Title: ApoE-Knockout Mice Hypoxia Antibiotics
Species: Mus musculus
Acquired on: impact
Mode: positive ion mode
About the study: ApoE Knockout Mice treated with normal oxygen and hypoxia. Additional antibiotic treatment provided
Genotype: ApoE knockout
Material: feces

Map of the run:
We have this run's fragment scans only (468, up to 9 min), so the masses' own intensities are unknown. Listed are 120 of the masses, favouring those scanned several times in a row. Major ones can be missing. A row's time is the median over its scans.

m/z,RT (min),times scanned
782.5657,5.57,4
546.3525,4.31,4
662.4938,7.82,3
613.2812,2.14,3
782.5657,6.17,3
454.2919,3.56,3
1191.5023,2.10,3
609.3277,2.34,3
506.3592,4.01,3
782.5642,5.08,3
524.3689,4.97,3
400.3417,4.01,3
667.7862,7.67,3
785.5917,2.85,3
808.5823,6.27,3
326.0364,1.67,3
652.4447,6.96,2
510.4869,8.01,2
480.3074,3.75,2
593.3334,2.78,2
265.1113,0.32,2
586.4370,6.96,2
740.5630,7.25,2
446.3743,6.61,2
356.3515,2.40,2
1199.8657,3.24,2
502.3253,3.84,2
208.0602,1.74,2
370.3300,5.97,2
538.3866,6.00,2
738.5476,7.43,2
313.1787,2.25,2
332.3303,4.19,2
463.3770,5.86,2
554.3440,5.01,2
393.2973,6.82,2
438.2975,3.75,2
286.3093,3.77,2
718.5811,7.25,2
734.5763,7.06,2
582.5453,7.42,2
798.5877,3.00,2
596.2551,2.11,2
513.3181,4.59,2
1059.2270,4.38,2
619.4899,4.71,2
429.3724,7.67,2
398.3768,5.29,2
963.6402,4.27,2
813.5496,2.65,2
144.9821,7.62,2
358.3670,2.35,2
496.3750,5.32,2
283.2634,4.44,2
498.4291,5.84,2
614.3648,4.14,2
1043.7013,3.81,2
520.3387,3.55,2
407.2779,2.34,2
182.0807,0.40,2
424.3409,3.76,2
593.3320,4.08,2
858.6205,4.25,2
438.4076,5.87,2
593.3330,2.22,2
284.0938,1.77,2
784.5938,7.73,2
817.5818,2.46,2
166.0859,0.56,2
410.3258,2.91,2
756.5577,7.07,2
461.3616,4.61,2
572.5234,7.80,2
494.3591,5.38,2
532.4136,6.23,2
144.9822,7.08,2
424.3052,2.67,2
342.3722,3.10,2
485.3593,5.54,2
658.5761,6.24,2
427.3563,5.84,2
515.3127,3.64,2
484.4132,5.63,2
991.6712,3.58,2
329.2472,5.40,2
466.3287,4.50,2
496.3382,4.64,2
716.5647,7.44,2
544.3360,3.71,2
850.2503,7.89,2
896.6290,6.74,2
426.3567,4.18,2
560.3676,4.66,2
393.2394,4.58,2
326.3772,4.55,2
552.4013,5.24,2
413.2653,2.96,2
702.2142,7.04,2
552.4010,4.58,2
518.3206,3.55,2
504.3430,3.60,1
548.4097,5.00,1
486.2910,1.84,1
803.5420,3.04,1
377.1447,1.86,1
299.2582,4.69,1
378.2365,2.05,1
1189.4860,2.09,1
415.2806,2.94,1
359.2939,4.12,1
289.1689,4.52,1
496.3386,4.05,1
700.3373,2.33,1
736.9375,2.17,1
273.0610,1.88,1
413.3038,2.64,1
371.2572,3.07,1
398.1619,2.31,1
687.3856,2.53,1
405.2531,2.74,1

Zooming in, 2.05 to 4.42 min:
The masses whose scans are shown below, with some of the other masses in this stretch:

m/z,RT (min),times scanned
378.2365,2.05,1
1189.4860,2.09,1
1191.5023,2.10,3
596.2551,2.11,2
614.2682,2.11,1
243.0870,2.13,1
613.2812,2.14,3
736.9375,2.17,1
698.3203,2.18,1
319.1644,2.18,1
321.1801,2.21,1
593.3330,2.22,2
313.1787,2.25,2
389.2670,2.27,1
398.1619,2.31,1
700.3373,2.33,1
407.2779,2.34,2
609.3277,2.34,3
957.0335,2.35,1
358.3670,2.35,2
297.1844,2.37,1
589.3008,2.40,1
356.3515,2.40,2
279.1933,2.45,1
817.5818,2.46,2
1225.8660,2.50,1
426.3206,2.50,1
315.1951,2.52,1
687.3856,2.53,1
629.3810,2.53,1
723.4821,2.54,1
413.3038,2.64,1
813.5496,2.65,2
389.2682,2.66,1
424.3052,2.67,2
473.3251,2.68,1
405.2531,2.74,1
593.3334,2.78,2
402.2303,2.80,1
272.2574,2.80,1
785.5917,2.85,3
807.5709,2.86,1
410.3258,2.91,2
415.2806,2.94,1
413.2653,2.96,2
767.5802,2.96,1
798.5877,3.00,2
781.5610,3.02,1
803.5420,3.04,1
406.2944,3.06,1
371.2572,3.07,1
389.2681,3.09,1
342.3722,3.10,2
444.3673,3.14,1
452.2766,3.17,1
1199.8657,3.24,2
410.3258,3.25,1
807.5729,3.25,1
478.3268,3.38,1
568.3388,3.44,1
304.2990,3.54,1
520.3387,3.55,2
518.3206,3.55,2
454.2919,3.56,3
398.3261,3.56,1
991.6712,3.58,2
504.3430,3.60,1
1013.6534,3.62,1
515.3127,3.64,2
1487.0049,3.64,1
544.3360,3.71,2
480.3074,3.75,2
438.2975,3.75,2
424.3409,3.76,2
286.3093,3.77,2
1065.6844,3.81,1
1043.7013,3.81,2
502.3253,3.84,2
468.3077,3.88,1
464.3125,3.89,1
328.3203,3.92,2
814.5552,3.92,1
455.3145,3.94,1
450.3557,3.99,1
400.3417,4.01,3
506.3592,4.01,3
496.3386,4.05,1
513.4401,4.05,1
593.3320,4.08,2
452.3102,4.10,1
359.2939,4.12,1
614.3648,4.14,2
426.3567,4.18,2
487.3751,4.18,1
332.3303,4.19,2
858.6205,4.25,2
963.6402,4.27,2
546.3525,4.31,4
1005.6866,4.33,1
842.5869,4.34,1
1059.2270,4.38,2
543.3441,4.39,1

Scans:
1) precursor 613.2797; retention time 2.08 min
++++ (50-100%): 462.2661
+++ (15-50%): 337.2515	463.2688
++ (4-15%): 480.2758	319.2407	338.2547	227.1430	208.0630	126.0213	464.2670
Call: Tentatively 3-Sulfocholyltaurine, CC(CCC(=O)NCCS(=O)(=O)O)C1CCC2C3C(O)CC4CC(OS(=O)(=O)O)CCC4(C)C3CC(O)C12C or a related isomer (C26H45NO10S2, [M+NH4]+). Class: Steroids and steroid derivatives.
Possible structures for C26H45NO10S2 [M+NH4]+ (probability):
3-Sulfocholyltaurine, CC(CCC(=O)NCCS(=O)(=O)O)C1CCC2C3C(O)CC4CC(OS(=O)(=O)O)CCC4(C)C3CC(O)C12C (28%)
CC(CCC(=O)NCCS(=O)(=O)O)C1CCC2C3C(OS(=O)(=O)O)CC4CC(O)CCC4(C)C3CC(O)C12C (14%)
CC(CCC(=O)NCCS(=O)(=O)O)C1CCC2C3C(O)CC4CC(O)CCC4(C)C3CC(OS(=O)(=O)O)C12C (in silico) (3%)
other (55%)
Annotated peaks:
m/z 464.2670 C22H42NO7S+ loss of C4H7NO3S
m/z 462.2661 C22H40NO9+ loss of C4H9NOS2
m/z 227.1430 C16H19O+
m/z 208.0630 C7H14NO4S+
m/z 126.0213 C2H8NO3S+

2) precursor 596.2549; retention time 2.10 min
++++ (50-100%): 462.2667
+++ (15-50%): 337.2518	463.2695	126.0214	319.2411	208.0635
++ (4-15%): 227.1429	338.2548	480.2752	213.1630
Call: Appears at about the same time as scan 1, and together they fit one molecule, C26H45NO10S2, as [M+NH4]+ there and [M+H]+ here. Tentatively 3-Sulfocholyltaurine, CC(CCC(=O)NCCS(=O)(=O)O)C1CCC2C3C(O)CC4CC(OS(=O)(=O)O)CCC4(C)C3CC(O)C12C or a related isomer (C26H45NO10S2, [M+H]+). Class: Steroids and steroid derivatives.
Possible structures for C26H45NO10S2 [M+H]+ (probability):
3-Sulfocholyltaurine, CC(CCC(=O)NCCS(=O)(=O)O)C1CCC2C3C(O)CC4CC(OS(=O)(=O)O)CCC4(C)C3CC(O)C12C (40%)
CC(CCC(=O)NCCS(=O)(=O)O)C1CCC2C3C(OS(=O)(=O)O)CC4CC(O)CCC4(C)C3CC(O)C12C (13%)
CC(CCC(=O)NCCS(=O)(=O)O)C1CCC2C3C(OS(=O)(=O)O)C(O)C4CC(O)CCC4(C)C3CCC12C (6%)
other (41%)
Annotated peaks:
m/z 337.2518 C24H33O+
m/z 319.2411 C24H31+
m/z 227.1429 C16H19O+
m/z 213.1630 C16H21+
m/z 208.0635 C7H14NO4S+
m/z 126.0214 C2H8NO3S+

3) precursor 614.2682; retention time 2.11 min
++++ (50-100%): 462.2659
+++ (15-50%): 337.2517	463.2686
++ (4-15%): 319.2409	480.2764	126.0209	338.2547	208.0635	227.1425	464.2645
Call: Ion formula probably C26H48NO11S2+. This ion alone may not settle the call.
Annotated peaks:
m/z 480.2764 C22H42NO10+ loss of C4H6OS2
m/z 462.2659 C22H40NO9+ loss of C4H8O2S2
m/z 337.2517 C24H33O+
m/z 319.2409 C24H31+
m/z 227.1425 C16H19O+
m/z 208.0635 C7H14NO4S+
m/z 126.0209 C2H8NO3S+

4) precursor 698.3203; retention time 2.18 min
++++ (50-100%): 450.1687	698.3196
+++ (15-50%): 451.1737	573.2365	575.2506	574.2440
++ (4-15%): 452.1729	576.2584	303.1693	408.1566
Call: C35H48N5O8S+; most likely C35H47N5O8S as [M+H]+. No structure assigned. Class: Tetrapyrroles and derivatives.
Annotated peaks:
m/z 698.3196 C35H48N5O8S+ precursor
m/z 575.2506 C28H39N4O7S+ loss of C7H9NO
m/z 408.1566 C19H26N3O5S+
m/z 303.1693 C17H23N2O3+

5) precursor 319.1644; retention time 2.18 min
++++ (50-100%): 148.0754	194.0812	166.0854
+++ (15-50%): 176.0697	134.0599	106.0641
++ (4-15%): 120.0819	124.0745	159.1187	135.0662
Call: C17H23N2O4+; most likely C17H22N2O4 as [M+H]+. No structure assigned.
Annotated peaks:
m/z 194.0812 C10H12NO3+ loss of C7H11NO
m/z 176.0697 C10H10NO2+ loss of C7H13NO2
m/z 166.0854 C9H12NO2+ loss of C8H11NO2
m/z 148.0754 C9H10NO+ loss of C8H13NO3
m/z 134.0599 C8H8NO+ loss of C9H15NO3
m/z 124.0745 C7H10NO+ loss of C10H13NO3
m/z 106.0641 C7H8N+

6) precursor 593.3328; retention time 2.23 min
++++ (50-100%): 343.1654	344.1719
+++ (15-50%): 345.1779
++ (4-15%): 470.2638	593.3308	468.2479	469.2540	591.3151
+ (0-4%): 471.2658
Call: C33H45N4O6+; most likely C33H44N4O6 as [M+H]+. No structure assigned. Class: Tetrapyrroles and derivatives.
Possible structures for C33H44N4O6 [M+H]+ (probability):
CCC1=C(C)C(=O)NC1CC1=NC(=Cc2[nH]c(CC3NC(=O)C(CC)C3C)c(C)c2CCC(=O)O)C(CCC(=O)O)=C1C (in silico) (12%)
CCC=C(C)C(Cc1[nH]c(C=C2N=C(CC3NC(=O)C(C)=C3CC)C(C)=C2CCC(=O)O)c(CCC(=O)O)c1C)NC=O (4%)
other (84%)
Annotated peaks:
m/z 593.3308 C33H45N4O6+ precursor
m/z 470.2638 C26H36N3O5+ loss of C7H9NO
m/z 468.2479 C26H34N3O5+ loss of C7H11NO
m/z 344.1719 C19H24N2O4+•
m/z 343.1654 C19H23N2O4+

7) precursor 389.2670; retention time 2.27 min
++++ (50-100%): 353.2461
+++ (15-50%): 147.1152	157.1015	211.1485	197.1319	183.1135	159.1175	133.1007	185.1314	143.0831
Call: The ion is C24H37O4+. This scan alone may not settle the call.

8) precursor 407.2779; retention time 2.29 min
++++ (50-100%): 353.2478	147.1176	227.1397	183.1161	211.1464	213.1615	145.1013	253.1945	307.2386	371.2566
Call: The ion is C24H39O5+.

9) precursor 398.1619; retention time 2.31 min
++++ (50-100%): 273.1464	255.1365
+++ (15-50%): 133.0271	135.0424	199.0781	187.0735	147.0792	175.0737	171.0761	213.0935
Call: Formula: undetermined. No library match.

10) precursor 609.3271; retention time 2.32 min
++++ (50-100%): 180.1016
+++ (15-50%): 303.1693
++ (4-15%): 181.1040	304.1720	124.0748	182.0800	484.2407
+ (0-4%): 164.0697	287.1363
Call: C33H45N4O7+; most likely C33H44N4O7 as [M+H]+. No structure assigned. Class: Tetrapyrroles and derivatives.
Annotated peaks:
m/z 484.2407 C26H34N3O6+ loss of C7H11NO
m/z 303.1693 C17H23N2O3+
m/z 182.0800 C9H12NO3+
m/z 180.1016 C10H14NO2+
m/z 124.0748 C7H10NO+

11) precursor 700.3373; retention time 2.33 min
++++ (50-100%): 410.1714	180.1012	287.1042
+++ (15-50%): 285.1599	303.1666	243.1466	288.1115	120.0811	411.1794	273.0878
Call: C35H50N5O8S+; most likely C35H49N5O8S as [M+H]+. No structure assigned. Class: Tetrapyrroles and derivatives.
Possible structures for C35H49N5O8S [M+H]+ (probability):
CCC1=C(C)C(Cc2[nH]c(Cc3[nH]c(CC4NC(=O)C(C)=C4CC)c(C)c3CCC(=O)O)c(CCC(=O)NCCS(=O)(=O)O)c2C)NC1=O (in silico) (6%)
CCC1=C(C)C(Cc2[nH]c(Cc3[nH]c(CC4NC(=O)C(C)=C4CC)c(C)c3CCC(=O)NCCS(=O)(=O)O)c(CCC(=O)O)c2C)NC1=O (in silico) (5%)
other (89%)
Annotated peaks:
m/z 285.1599 C17H21N2O2+
m/z 180.1012 C10H14NO2+
m/z 120.0811 C8H10N+

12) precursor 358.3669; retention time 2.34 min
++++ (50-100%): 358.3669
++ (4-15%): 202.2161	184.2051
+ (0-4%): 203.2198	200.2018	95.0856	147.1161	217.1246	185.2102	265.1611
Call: C22H48NO2+; most likely C22H48NO2 as [M]+. No structure assigned. This scan alone may not settle the call.
Possible structures for C22H48NO2 [M]+ (probability):
C[N+](C)(CCCCCCCCCCO)CCCCCCCCCCO (in silico) (12%)
other (88%)
Annotated peaks:
m/z 358.3669 C22H48NO2+ precursor
m/z 202.2161 C12H28NO+ loss of C10H20O
m/z 184.2051 C12H26N+ loss of C10H22O2
m/z 95.0856 C7H11+

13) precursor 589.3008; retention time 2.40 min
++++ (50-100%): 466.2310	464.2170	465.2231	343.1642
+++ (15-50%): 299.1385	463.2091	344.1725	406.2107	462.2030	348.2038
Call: C33H41N4O6+; most likely C33H40N4O6 as [M+H]+. No structure assigned. Class: Tetrapyrroles and derivatives.
Possible structures for C33H40N4O6 [M+H]+ (probability):
C=CC1=C(C)C(CC2=NC(=Cc3[nH]c(CC4NC(=O)C(C)=C4CC)c(C)c3CCC(=O)O)C(CCC(=O)O)=C2C)NC1=O (50%)
other (50%)
Annotated peaks:
m/z 466.2310 C26H32N3O5+ loss of C7H9NO
m/z 464.2170 C26H30N3O5+ loss of C7H11NO
m/z 463.2091 C28H31O6+ loss of C5H10N4
m/z 462.2030 C31H28NO3+
m/z 406.2107 C24H28N3O3+ loss of C9H13NO3
m/z 348.2038 C19H28N2O4+•
m/z 344.1725 C22H22N3O+
m/z 343.1642 C19H23N2O4+
m/z 299.1385 C17H19N2O3+

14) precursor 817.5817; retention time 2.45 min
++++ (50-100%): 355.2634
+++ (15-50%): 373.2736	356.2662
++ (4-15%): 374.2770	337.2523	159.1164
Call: The ion is C48H81O10+. Class: Steroids and steroid derivatives.
Annotated peaks:
m/z 373.2736 C24H37O3+
m/z 355.2634 C24H35O2+
m/z 337.2523 C24H33O+
m/z 159.1164 C12H15+

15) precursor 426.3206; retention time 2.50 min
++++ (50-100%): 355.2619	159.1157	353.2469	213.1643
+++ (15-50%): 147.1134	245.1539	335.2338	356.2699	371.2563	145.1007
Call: [M+NH4]+ of C24H40O5; probably cholic acid, CC(CCC(=O)O)C1CCC2C3C(O)CC4CC(O)CCC4(C)C3CC(O)C12C or a near isomer.

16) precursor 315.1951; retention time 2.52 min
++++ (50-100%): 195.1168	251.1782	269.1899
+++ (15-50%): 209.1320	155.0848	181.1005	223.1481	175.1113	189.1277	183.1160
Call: The ion is C20H27O3+.
Annotated peaks:
m/z 269.1899 C19H25O+ loss of CH2O2
m/z 251.1782 C19H23+ loss of CH2O2 + H2O
m/z 223.1481 C17H19+ loss of C3H8O3
m/z 209.1320 C16H17+ loss of C4H10O3
m/z 195.1168 C15H15+ loss of C5H12O3
m/z 183.1160 C14H15+ loss of C6H12O3
m/z 181.1005 C14H13+ loss of C6H14O3
m/z 175.1113 C12H15O+ loss of C8H12O2
m/z 155.0848 C12H11+ loss of C8H16O3

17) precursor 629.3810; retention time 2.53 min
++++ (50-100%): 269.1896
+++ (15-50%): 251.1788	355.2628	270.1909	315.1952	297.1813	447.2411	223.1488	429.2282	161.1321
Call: The ion is C40H53O6+. This scan alone may not settle the call.

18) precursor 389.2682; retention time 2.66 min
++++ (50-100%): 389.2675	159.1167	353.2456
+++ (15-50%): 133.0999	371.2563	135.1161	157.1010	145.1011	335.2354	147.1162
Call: The ion is C24H37O4+. Class: Steroids and steroid derivatives. May be an in-source fragment.
Annotated peaks:
m/z 389.2675 C24H37O4+ precursor
m/z 371.2563 C24H35O3+ loss of H2O
m/z 353.2456 C24H33O2+ loss of 2 H2O
m/z 335.2354 C24H31O+ loss of 3 H2O
m/z 159.1167 C12H15+
m/z 157.1010 C12H13+
m/z 147.1162 C11H15+
m/z 145.1011 C11H13+
m/z 135.1161 C10H15+
m/z 133.0999 C10H13+

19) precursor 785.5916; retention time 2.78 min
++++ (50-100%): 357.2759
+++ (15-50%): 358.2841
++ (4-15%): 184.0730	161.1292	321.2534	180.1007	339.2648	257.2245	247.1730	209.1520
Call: The ion is C48H81O8+.
Annotated peaks:
m/z 358.2841 C24H38O2+•
m/z 357.2759 C24H37O2+
m/z 257.2245 C19H29+
m/z 209.1520 C13H21O2+

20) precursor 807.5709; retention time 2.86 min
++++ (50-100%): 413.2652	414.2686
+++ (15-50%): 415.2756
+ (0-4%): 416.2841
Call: The ion is C48H80NaO8+. Class: Steroids and steroid derivatives.
Possible structures for C24H40O4 [2M+Na]+ (probability):
ChenoDeoxyCholic acid, CC(CCC(=O)O)C1CCC2C3C(O)CC4CC(O)CCC4(C)C3CCC12C (12%)
Hyodeoxycholic acid, CC(CCC(=O)O)C1CCC2C3CC(O)C4CC(O)CCC4(C)C3CCC12C (9%)
CC(CCC(=O)O)C1CCC2C3CCC4CC(O)CCC4(C)C3C(O)CC12C (7%)
Isodeoxycholic acid, CC(CCC(=O)O)C1CCC2C3C(O)CC4CCCCC4(C)C3CC(O)C12C (3%)
other (69%)

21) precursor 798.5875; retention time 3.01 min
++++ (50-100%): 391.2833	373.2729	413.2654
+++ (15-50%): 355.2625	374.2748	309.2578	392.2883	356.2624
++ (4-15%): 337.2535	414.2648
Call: The ion is C48H80NO8+. This ion alone may not settle the call.
Annotated peaks:
m/z 413.2654 C26H37O4+
m/z 391.2833 C24H39O4+
m/z 373.2729 C24H37O3+
m/z 355.2625 C24H35O2+
m/z 309.2578 C23H33+

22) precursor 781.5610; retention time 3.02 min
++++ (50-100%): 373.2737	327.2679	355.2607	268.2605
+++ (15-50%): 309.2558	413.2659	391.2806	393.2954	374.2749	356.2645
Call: The ion is C48H77O8+.
Annotated peaks:
m/z 413.2659 C26H37O4+
m/z 373.2737 C24H37O3+
m/z 355.2607 C24H35O2+
m/z 327.2679 C23H35O+
m/z 309.2558 C23H33+

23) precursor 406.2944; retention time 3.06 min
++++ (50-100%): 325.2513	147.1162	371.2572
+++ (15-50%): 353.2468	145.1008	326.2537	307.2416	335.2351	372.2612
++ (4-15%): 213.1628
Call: C24H40NO4+; most likely C24H36O4 as [M+NH4]+. No structure assigned. Class: Steroids and steroid derivatives.
Possible structures for C24H36O4 [M+NH4]+ (probability):
3,12-Diketocholanic acid, CC(CCC(=O)O)C1CCC2C3CCC4CC(=O)CCC4(C)C3CC(=O)C12C (45%)
3,7-Diketocholanic acid, CC(CCC(=O)O)C1CCC2C3C(=O)CC4CC(=O)CCC4(C)C3CCC12C (7%)
other (48%)
Annotated peaks:
m/z 371.2572 C24H35O3+ loss of H2O + NH3
m/z 353.2468 C24H33O2+ loss of 2 H2O + NH3
m/z 335.2351 C24H31O+
m/z 325.2513 C23H33O+
m/z 307.2416 C23H31+
m/z 213.1628 C16H21+ loss of C8H19NO4
m/z 147.1162 C11H15+
m/z 145.1008 C11H13+

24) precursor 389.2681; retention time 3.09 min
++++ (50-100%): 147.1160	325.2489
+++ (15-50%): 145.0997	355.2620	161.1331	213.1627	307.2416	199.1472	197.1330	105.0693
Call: Elutes with scan 23, and the two masses fit one molecule, C24H36O4, as [M+NH4]+ there and [M+H]+ here. Tentatively 3,12-Diketocholanic acid, CC(CCC(=O)O)C1CCC2C3CCC4CC(=O)CCC4(C)C3CC(=O)C12C (C24H36O4, [M+H]+). Class: Steroids and steroid derivatives.
Possible structures for C24H36O4 [M+H]+ (probability):
3,12-Diketocholanic acid, CC(CCC(=O)O)C1CCC2C3CCC4CC(=O)CCC4(C)C3CC(=O)C12C (66%)
7,12-Dioxo-5beta-cholan-24-oic acid, CC(CCC(=O)O)C1CCC2C3C(=O)CC4CCCCC4(C)C3CC(=O)C12C (3%)
other (31%)
Annotated peaks:
m/z 307.2416 C23H31+
m/z 213.1627 C16H21+ loss of C8H16O4
m/z 199.1472 C15H19+ loss of C9H18O4
m/z 147.1160 C11H15+
m/z 145.0997 C11H13+
m/z 105.0693 C8H9+

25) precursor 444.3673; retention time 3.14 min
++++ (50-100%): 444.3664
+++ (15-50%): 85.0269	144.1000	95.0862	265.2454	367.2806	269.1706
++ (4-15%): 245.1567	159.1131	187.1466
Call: [M+H]+ of CAR 18:0;O, C25H49NO5 (rule-based lipid annotation).
Annotated peaks:
m/z 444.3664 C25H50NO5+ precursor
m/z 187.1466 C14H19+

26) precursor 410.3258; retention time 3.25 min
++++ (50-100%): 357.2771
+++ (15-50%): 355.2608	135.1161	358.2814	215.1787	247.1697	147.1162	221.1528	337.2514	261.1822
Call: Level 3: C24H40O4 | [M+NH4]+ | Deoxycholic acid or isomer | CC(CCC(=O)O)C1CCC2C3CCC4CC(O)CCC4(C)C3CC(O)C12C The isomer ChenoDeoxyCholic acid (CC(CCC(=O)O)C1CCC2C3C(O)CC4CC(O)CCC4(C)C3CCC12C) fits about as well. Compound class: Steroids and steroid derivatives.
Annotated peaks:
m/z 357.2771 C24H37O2+ loss of 2 H2O + NH3
m/z 221.1528 C14H21O2+ loss of C10H23NO2
m/z 215.1787 C16H23+
m/z 147.1162 C11H15+
m/z 135.1161 C10H15+

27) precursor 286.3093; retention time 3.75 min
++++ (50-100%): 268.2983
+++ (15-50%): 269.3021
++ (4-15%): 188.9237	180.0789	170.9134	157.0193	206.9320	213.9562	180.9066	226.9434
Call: Likely the lipid SPB 18:0;O (C18H39NO, [M+H]+).
Annotated peaks:
m/z 268.2983 C18H38N+ loss of H2O

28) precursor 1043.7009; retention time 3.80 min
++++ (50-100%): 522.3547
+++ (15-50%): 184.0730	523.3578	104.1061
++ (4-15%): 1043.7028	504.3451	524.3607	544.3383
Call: The ion is C52H105N2O14P2+. Much of the strong signal is not assigned to this ion.

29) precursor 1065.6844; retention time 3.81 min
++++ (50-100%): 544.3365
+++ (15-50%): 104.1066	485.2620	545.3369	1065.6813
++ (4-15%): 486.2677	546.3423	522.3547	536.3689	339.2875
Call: The ion is C52H104N2NaO14P2+. Much of the strong signal is not assigned to this ion.

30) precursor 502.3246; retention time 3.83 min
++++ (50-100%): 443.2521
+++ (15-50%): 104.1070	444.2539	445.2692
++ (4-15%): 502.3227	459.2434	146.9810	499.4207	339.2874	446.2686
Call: C24H50NNaO6P+; most likely C24H50NO6P as [M+Na]+. No structure assigned. Class: Glycerophospholipids.
Annotated peaks:
m/z 502.3227 C24H50NNaO6P+ precursor
m/z 443.2521 C21H41NaO6P+ loss of C3H9N
m/z 339.2874 C21H39O3+
m/z 146.9810 C2H5NaO4P+
m/z 104.1070 C5H14NO+

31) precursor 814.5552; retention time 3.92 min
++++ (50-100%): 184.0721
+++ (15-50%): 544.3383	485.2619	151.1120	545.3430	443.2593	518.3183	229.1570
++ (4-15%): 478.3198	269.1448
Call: Ion formula probably C44H81NO10P+.
Possible structures (probability):
p-isopgf2-pc, CCCCCCCCCCCCCCCC(=O)OCC(COP(=O)([O-])OCC[N+](C)(C)C)OC(=O)CCCC=CCC1C(O)CC(O)C1C=CC(O)CCCCC as [M+H-H2O]+ (9%)
CCCCCCCCCCCCCCC=COCC(COP(=O)([O-])OCC[N+](C)(C)C)OC(=O)CCCC=CCC1C(=O)CC(O)C1C=CC(O)CCCCC as [M+H]+ (3%)
other (88%)
Annotated peaks:
m/z 544.3383 C28H51NO7P+
m/z 485.2619 C25H42O7P+
m/z 478.3198 C28H47O4P+•
m/z 229.1570 C16H21O+
m/z 184.0721 C5H15NO4P+
m/z 151.1120 C10H15O+

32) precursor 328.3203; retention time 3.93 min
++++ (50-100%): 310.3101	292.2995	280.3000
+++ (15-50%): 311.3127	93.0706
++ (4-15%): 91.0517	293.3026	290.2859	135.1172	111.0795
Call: C20H42NO2+; most likely C20H41NO2 as [M+H]+. No structure assigned.
Possible structures for C20H41NO2 [M+H]+ (probability):
N,N-Dimethylsphingosine, CCCCCCCCCCCCCC=CC(O)C(CO)N(C)C (16%)
other (84%)
Annotated peaks:
m/z 310.3101 C20H40NO+ loss of H2O
m/z 292.2995 C20H38N+ loss of 2 H2O
m/z 280.3000 C19H38N+ loss of CH4O2
m/z 135.1172 C10H15+
m/z 111.0795 C7H11O+

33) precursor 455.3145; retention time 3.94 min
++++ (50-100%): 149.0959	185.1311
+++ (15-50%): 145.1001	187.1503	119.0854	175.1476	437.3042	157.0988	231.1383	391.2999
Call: The ion is C29H43O4+.

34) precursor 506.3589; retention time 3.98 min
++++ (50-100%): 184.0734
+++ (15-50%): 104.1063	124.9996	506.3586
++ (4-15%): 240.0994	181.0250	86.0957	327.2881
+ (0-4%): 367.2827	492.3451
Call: A weak lead: LPC O-18:2, C26H52NO6P, [M+H]+.
Annotated peaks:
m/z 506.3586 C26H53NO6P+ precursor
m/z 327.2881 C20H39O3+ loss of C6H14NO3P
m/z 240.0994 C8H19NO5P+
m/z 184.0734 C5H15NO4P+
m/z 181.0250 C5H10O5P+
m/z 124.9996 C2H6O4P+
m/z 104.1063 C5H14NO+
m/z 86.0957 C5H12N+

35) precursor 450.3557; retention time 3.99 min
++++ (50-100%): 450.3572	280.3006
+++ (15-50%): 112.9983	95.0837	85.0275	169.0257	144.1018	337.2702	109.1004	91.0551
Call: Ion formula probably C27H48NO4+.

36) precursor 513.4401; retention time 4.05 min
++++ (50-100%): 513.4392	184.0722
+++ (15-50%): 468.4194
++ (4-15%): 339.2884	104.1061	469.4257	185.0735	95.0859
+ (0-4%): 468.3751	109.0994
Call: Losses from the precursor: CH3NO to 468.4194. Small ions: 104.1061 C5H14NO+, 95.0859 C7H11+. Formula: undetermined. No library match.

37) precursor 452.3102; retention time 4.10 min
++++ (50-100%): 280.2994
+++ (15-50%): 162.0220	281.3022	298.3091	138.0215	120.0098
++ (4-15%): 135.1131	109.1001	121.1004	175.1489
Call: Ion formula probably C22H47NO6P+. This scan alone may not settle the call.
Annotated peaks:
m/z 298.3091 C19H40NO+ loss of C3H7O5P
m/z 280.2994 C19H38N+ loss of C3H9O6P
m/z 121.1004 C9H13+
m/z 109.1001 C8H13+

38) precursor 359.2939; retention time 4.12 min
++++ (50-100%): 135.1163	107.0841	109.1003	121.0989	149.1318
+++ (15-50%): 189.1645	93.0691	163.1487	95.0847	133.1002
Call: Tentatively Lithocholic acid, CC(CCC(=O)O)C1CCC2C3CCC4CC(O)CCC4(C)C3CCC12C or a related isomer (C24H40O3, [M+H-H2O]+). Class: Steroids and steroid derivatives.
Possible structures for C24H40O3 [M+H-H2O]+ (probability):
Lithocholic acid, CC(CCC(=O)O)C1CCC2C3CCC4CC(O)CCC4(C)C3CCC12C (46%)
CC(CCC(=O)O)C1CCC2C3CCC4CCCC(O)C4(C)C3CCC12C (4%)
CC(CCC1CCC2C3CCC4CC(O)CCC4(C)C3CCC12C)C(=O)O (3%)
other (47%)
Annotated peaks:
m/z 149.1318 C11H17+
m/z 135.1163 C10H15+
m/z 133.1002 C10H13+
m/z 109.1003 C8H13+
m/z 107.0841 C8H11+
m/z 95.0847 C7H11+
m/z 93.0691 C7H9+

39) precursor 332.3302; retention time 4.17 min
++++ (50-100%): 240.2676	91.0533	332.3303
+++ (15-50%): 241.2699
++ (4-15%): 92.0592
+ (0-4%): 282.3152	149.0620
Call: The ion is C23H42N+. Class: Benzene and substituted derivatives. This scan alone may not settle the call.
Annotated peaks:
m/z 332.3303 C23H42N+ precursor
m/z 240.2676 C16H34N+ loss of C7H8
m/z 91.0533 C7H7+

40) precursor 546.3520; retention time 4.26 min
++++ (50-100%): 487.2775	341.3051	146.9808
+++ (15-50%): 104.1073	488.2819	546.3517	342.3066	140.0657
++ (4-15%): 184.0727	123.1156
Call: A weak lead: LPC 18:0, C26H54NO7P, [M+Na]+.
Annotated peaks:
m/z 546.3517 C26H54NNaO7P+ precursor
m/z 487.2775 C23H45NaO7P+ loss of C3H9N
m/z 341.3051 C21H41O3+
m/z 146.9808 C2H5NaO4P+
m/z 123.1156 C9H15+
m/z 104.1073 C5H14NO+

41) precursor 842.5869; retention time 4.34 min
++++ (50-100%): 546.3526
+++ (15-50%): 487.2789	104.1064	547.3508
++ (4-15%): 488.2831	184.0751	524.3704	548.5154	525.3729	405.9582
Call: Ion formula probably C46H85NO10P+. This scan alone may not settle the call.
Annotated peaks:
m/z 546.3526 C28H53NO7P+
m/z 524.3704 C26H55NO7P+
m/z 487.2789 C25H44O7P+
m/z 184.0751 C12H10NO+
m/z 104.1064 C5H14NO+

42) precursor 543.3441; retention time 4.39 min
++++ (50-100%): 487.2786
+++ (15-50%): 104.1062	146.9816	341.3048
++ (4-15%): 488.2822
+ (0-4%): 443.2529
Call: Ion formula probably C27H53NaO7P+. This ion alone may not settle the call.
Annotated peaks:
m/z 487.2786 C23H45NaO7P+ loss of C4H8
m/z 341.3048 C21H41O3+
m/z 146.9816 C2H5NaO4P+

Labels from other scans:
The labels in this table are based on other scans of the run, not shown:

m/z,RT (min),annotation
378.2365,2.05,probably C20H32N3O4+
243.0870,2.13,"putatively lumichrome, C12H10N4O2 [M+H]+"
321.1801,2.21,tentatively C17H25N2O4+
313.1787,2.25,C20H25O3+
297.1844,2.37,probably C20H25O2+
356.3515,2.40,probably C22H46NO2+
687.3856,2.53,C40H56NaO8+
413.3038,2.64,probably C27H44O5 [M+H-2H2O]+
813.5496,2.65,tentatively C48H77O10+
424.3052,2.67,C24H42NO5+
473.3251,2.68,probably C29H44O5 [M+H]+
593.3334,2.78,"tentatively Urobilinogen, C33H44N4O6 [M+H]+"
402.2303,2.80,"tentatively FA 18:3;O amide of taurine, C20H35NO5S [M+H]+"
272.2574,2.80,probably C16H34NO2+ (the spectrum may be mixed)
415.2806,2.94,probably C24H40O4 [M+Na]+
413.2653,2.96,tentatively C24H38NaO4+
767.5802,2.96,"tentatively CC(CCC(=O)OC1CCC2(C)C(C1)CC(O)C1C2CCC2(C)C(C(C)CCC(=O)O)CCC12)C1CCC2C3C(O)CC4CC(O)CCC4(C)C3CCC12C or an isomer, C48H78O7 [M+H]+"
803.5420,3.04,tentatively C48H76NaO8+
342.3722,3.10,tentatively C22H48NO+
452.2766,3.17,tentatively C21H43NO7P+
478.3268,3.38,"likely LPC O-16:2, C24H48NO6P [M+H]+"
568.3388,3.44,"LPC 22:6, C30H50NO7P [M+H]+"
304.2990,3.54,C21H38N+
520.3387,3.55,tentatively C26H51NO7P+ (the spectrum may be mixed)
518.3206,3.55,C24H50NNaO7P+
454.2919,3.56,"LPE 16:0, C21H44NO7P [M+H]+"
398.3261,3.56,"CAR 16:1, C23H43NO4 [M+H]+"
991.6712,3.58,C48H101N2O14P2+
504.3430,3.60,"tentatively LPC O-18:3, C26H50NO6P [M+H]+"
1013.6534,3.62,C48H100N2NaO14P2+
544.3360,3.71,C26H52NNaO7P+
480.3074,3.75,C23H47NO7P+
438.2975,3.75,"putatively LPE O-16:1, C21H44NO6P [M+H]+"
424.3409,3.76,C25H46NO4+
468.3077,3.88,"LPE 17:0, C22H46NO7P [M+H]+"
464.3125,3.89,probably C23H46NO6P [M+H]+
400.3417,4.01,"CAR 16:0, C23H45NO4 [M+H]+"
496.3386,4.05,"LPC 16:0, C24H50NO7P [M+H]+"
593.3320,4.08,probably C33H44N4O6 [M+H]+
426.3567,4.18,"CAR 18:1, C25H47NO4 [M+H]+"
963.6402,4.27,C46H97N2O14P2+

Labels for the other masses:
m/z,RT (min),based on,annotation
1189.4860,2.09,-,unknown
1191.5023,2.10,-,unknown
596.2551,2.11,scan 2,"tentatively 3-Sulfocholyltaurine or an isomer, C26H45NO10S2 [M+H]+"
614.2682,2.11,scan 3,tentatively C26H48NO11S2+
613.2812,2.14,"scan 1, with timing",probably [M+NH4]+ of the molecule that gives 596.2551 (tentatively 3-Sulfocholyltaurine or an isomer)
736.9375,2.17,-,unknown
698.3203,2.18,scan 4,probably C35H47N5O8S [M+H]+
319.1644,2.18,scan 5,probably C17H22N2O4 [M+H]+
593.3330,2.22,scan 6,probably C33H44N4O6 [M+H]+
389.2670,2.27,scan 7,probably C24H37O4+
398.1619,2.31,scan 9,unknown
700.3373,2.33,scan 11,probably C35H49N5O8S [M+H]+
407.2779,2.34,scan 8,probably C24H39O5+
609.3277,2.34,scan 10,probably C33H44N4O7 [M+H]+
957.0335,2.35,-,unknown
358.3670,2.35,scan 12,probably C22H48NO2 [M]+
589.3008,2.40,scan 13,probably C33H40N4O6 [M+H]+
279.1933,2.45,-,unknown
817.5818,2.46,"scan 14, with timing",probably [2M+H]+ of the molecule that gives 426.3206 (likely cholic acid or an isomer)
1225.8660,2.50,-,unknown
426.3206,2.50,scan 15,"likely cholic acid or an isomer, C24H40O5 [M+NH4]+"
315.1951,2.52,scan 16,C20H27O3+
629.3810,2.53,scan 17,probably C40H53O6+
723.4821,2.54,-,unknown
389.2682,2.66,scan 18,C24H37O4+
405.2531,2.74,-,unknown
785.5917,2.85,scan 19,C48H81O8+
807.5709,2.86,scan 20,C48H80NaO8+
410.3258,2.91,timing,probably [M+NH4]+ of the molecule that gives 415.2806 (C24H40O4)
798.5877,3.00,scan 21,probably C48H80NO8+
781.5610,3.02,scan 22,C48H77O8+
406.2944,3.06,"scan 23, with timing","probably [M+NH4]+ of the molecule that gives 389.2681 (tentatively 3,12-Diketocholanic acid)"
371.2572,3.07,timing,"probably [M+H-H2O]+ of the molecule that gives 389.2681 (tentatively 3,12-Diketocholanic acid)"
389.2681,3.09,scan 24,"tentatively 3,12-Diketocholanic acid, C24H36O4 [M+H]+"
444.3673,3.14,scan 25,"CAR 18:0;O, C25H49NO5 [M+H]+"
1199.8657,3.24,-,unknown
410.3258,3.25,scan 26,"tentatively Deoxycholic acid or an isomer, C24H40O4 [M+NH4]+"
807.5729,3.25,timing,probably [2M+Na]+ of the molecule that gives 410.3258 (tentatively Deoxycholic acid or an isomer)
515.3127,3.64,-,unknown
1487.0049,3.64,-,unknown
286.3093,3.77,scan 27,"likely SPB 18:0;O, C18H39NO [M+H]+"
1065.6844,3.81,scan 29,probably C52H104N2NaO14P2+ (the spectrum may be mixed)
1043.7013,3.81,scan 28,probably C52H105N2O14P2+ (the spectrum may be mixed)
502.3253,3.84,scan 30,probably C24H50NO6P [M+Na]+
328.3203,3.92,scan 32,probably C20H41NO2 [M+H]+
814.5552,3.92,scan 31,tentatively C44H81NO10P+
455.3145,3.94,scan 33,probably C29H43O4+
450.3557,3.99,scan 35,tentatively C27H48NO4+
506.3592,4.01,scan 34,"tentatively LPC O-18:2, C26H52NO6P [M+H]+"
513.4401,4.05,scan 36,unknown
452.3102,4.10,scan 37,tentatively C22H47NO6P+
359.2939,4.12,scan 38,"tentatively Lithocholic acid or an isomer, C24H40O3 [M+H-H2O]+"
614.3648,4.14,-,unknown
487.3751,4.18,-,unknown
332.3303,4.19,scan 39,probably C23H42N+
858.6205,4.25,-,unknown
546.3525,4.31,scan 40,"tentatively LPC 18:0, C26H54NO7P [M+Na]+"
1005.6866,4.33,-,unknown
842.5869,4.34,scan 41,tentatively C46H85NO10P+
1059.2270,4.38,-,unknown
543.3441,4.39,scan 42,tentatively C27H53NaO7P+

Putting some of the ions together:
- At 2.11 min, 2 masses probably come from one molecule, tentatively 3-Sulfocholyltaurine or an isomer (C26H45NO10S2): 596.2551 [M+H]+ and 613.2812 [M+NH4]+.
- At 2.50 min, 2 masses probably come from one molecule, likely cholic acid or an isomer (C24H40O5): 426.3206 [M+NH4]+ and 817.5818 [2M+H]+.
- At 2.94 min, 2 masses probably come from one molecule, C24H40O4: 415.2806 [M+Na]+ and 410.3258 [M+NH4]+.
- At 3.09 min, 3 masses probably come from one molecule, tentatively 3,12-Diketocholanic acid (C24H36O4): 389.2681 [M+H]+, 406.2944 [M+NH4]+ and 371.2572 [M+H-H2O]+.
- At 3.25 min, 2 masses probably come from one molecule, tentatively Deoxycholic acid or an isomer (C24H40O4): 410.3258 [M+NH4]+ and 807.5729 [2M+Na]+.